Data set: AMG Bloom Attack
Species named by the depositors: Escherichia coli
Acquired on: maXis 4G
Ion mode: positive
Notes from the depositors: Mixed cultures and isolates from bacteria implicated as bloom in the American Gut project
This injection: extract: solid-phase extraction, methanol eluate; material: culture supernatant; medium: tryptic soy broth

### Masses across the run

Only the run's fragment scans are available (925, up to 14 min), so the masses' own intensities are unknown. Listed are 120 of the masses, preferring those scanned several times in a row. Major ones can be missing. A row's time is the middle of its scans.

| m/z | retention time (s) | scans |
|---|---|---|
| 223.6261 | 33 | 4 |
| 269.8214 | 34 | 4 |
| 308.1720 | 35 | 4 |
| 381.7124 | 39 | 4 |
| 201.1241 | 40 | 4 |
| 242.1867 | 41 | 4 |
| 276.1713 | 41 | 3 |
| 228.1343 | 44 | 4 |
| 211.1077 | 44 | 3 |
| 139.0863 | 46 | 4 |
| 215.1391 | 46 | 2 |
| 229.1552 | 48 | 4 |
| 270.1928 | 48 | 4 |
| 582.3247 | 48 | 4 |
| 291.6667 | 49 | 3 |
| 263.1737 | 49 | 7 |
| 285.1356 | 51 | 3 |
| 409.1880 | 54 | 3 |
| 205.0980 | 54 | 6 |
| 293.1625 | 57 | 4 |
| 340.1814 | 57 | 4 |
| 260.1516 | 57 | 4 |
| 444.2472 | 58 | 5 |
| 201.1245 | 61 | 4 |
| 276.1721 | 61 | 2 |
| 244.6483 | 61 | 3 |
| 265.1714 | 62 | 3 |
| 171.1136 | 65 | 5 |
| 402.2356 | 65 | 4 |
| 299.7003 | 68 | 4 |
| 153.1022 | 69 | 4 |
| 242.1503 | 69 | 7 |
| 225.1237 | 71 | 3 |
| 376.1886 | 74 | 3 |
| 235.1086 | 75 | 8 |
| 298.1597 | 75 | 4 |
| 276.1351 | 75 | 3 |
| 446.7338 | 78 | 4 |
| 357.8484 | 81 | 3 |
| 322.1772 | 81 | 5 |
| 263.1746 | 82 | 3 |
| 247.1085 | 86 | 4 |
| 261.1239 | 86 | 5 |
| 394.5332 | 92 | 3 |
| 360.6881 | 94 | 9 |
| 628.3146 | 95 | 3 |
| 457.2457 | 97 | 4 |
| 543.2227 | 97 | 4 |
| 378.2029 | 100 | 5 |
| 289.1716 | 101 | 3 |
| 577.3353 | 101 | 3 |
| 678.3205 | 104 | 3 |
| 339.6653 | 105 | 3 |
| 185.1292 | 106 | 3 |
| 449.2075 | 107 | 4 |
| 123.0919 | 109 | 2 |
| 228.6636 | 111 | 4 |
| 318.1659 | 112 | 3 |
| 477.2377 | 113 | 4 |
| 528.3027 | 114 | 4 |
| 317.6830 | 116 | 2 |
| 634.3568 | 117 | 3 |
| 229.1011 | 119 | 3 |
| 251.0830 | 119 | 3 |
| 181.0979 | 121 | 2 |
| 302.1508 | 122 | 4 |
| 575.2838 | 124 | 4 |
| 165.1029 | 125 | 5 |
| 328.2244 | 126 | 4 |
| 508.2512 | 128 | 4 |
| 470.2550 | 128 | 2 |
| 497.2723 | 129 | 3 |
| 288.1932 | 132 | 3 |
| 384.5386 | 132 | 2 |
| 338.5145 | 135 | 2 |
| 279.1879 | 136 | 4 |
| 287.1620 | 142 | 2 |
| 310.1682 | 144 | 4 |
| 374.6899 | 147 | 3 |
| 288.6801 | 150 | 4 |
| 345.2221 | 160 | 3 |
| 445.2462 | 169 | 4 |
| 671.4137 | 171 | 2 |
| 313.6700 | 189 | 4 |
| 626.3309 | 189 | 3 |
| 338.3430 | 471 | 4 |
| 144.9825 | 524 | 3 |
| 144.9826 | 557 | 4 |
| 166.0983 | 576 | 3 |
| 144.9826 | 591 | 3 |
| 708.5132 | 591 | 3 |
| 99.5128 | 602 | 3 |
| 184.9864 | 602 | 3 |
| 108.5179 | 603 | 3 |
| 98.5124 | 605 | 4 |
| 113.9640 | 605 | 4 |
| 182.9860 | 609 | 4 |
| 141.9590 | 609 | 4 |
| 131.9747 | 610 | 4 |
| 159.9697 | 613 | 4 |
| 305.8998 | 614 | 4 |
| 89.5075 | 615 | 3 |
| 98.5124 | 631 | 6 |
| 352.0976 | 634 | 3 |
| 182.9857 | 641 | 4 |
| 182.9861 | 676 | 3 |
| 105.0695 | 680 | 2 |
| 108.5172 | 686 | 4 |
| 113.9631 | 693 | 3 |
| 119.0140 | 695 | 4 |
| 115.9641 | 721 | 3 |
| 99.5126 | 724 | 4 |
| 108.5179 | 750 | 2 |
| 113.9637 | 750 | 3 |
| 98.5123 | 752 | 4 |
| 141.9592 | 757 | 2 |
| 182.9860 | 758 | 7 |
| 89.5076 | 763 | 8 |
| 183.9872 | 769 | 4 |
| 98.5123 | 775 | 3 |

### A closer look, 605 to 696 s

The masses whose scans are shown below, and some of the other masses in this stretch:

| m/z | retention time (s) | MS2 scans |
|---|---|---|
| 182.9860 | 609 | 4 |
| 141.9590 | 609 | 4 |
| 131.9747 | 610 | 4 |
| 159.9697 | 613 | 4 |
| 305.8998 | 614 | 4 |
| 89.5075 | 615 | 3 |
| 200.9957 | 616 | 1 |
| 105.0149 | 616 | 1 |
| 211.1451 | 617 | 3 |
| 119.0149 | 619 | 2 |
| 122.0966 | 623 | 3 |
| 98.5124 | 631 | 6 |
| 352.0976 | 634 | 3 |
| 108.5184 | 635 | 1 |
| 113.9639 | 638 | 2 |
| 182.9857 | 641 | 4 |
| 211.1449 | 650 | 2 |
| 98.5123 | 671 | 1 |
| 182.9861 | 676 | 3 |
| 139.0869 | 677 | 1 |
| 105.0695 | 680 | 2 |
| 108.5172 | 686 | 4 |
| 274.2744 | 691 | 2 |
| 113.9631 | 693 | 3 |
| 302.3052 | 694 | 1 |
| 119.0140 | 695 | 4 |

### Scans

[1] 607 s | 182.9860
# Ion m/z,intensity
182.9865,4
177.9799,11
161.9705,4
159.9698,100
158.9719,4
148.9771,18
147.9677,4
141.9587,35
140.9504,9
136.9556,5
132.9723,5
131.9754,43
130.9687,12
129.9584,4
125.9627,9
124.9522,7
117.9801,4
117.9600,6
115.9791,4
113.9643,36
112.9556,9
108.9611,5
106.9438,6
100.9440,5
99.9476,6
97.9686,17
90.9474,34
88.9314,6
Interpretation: Likely inorganic or metal-containing ion.

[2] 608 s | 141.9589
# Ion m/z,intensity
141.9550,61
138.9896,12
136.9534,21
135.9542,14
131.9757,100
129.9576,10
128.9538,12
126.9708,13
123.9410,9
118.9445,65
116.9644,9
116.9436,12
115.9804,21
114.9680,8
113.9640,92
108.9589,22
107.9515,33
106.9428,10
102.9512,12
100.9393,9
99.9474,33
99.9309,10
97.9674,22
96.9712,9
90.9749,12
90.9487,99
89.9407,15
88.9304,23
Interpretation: Likely inorganic or metal-containing ion.

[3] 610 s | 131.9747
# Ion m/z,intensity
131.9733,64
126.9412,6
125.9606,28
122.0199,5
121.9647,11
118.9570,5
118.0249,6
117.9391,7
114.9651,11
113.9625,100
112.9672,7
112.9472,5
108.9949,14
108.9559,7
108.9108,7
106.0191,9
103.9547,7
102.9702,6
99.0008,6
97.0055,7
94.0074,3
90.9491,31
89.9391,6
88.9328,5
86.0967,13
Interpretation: Likely inorganic or metal-containing ion.

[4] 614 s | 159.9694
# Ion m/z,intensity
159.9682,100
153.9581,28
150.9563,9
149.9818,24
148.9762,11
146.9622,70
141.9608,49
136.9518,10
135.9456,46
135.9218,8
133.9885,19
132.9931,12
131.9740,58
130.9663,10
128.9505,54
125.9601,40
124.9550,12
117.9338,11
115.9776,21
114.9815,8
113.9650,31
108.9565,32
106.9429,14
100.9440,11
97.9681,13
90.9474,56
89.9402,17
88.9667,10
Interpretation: Likely inorganic or metal-containing ion.

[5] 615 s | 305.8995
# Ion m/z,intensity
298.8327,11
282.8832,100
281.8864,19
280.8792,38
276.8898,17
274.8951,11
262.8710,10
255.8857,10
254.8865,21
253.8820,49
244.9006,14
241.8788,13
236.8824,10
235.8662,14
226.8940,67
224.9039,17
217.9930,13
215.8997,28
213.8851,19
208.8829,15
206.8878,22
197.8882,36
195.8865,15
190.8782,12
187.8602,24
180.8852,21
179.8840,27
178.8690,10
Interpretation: Likely inorganic or metal-containing ion. A better scan would help confirm this.

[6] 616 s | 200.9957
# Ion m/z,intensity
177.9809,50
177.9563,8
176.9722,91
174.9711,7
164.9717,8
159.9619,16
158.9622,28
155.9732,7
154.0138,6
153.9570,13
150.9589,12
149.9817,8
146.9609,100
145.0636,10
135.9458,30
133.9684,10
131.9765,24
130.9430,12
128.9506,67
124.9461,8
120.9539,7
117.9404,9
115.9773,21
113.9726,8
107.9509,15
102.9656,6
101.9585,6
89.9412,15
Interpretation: Likely inorganic or metal-containing ion.

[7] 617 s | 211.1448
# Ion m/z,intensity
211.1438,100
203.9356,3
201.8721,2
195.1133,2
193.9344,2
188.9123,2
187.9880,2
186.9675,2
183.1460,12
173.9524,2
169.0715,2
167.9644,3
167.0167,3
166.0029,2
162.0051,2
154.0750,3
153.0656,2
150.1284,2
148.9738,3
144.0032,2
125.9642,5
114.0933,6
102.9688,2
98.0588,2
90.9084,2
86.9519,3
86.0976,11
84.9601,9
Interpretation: Best ion formula, uncertain: C11H19N2O2+.

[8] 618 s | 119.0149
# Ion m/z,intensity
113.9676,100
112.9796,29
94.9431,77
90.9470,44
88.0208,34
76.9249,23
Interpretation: Likely inorganic or metal-containing ion. A better scan would help confirm this.

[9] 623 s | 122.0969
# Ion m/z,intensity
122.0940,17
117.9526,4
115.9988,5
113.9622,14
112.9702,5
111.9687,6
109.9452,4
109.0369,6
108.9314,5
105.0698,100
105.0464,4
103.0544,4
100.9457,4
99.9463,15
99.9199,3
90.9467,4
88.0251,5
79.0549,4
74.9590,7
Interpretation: Ion formula C8H12N+; adduct and structure open. A better scan would help confirm this.
Peak formulas, by exact mass: 105.0698 = C8H9+ (NH3 lost); 79.0549 = C6H7+ (C2H5N lost)

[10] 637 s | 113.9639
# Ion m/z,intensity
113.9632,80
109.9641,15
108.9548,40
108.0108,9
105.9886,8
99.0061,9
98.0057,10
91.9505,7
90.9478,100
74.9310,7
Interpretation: Likely inorganic or metal-containing ion.

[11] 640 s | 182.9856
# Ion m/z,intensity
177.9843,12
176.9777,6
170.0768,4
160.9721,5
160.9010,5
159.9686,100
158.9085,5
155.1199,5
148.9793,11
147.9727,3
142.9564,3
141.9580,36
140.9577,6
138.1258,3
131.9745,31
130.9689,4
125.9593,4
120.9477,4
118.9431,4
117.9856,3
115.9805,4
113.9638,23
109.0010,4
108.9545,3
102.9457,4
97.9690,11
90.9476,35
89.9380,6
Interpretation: Likely inorganic or metal-containing ion.

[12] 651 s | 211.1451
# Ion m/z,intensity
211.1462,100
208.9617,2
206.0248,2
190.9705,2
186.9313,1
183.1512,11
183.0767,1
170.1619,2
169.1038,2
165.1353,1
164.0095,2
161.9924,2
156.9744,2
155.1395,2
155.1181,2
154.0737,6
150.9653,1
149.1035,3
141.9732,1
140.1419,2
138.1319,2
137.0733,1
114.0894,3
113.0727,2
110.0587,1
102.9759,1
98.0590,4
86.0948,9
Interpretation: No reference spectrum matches. No confident formula. Neutral losses: CO to 183.1512.

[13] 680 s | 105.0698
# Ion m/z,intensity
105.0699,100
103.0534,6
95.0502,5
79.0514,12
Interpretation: Ion formula C8H9+; adduct and structure open. A better scan would help confirm this.

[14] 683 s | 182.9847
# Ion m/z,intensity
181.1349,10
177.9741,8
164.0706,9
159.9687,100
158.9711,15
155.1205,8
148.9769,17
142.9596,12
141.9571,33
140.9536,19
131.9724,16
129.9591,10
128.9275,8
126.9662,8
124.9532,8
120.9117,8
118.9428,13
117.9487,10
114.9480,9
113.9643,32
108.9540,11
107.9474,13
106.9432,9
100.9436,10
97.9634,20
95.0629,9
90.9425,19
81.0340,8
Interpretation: Likely inorganic or metal-containing ion. A better scan would help confirm this.

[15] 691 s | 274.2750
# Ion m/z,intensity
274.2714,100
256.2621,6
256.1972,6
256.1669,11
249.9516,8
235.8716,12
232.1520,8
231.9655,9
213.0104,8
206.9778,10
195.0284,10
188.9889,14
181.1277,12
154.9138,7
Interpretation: Ion formula C16H36NO2+; adduct and structure open. A better scan would help confirm this.

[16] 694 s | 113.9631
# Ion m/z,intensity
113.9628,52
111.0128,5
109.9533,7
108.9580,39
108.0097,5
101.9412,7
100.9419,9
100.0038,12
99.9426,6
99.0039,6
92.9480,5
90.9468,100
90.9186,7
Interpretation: Likely inorganic or metal-containing ion.

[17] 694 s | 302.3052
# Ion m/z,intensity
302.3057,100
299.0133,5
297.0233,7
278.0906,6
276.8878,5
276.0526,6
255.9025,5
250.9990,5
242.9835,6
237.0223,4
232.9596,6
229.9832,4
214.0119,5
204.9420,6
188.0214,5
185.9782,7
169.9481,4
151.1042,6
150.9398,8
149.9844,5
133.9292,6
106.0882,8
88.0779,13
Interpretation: Best ion formula, uncertain: C18H40NO2+. A better scan would help confirm this.

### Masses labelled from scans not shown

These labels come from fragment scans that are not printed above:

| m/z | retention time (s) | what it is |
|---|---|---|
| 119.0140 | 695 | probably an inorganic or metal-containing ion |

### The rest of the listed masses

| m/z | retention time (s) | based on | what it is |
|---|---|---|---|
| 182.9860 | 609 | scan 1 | probably an inorganic or metal-containing ion |
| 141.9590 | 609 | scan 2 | probably an inorganic or metal-containing ion |
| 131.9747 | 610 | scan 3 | probably an inorganic or metal-containing ion |
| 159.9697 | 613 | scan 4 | probably an inorganic or metal-containing ion |
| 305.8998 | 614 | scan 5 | probably an inorganic or metal-containing ion |
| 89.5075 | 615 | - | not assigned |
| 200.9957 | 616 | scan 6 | probably an inorganic or metal-containing ion |
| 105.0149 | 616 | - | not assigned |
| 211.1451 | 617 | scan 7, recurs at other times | tentatively C11H19N2O2+ (perhaps background, or a peak's tail) |
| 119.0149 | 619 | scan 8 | probably an inorganic or metal-containing ion |
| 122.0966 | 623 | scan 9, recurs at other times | probably C8H12N+ (perhaps background, or a peak's tail) |
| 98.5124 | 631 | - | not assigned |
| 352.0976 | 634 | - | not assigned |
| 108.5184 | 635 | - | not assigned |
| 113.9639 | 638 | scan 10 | probably an inorganic or metal-containing ion |
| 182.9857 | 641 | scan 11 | probably an inorganic or metal-containing ion |
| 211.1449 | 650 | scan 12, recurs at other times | not assigned (perhaps background, or a peak's tail) |
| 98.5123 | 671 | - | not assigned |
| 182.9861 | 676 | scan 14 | probably an inorganic or metal-containing ion |
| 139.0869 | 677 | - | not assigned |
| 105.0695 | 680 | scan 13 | probably C8H9+ |
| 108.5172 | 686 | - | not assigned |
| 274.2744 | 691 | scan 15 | probably C16H36NO2+ |
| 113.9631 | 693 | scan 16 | probably an inorganic or metal-containing ion |
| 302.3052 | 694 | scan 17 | tentatively C18H40NO2+ |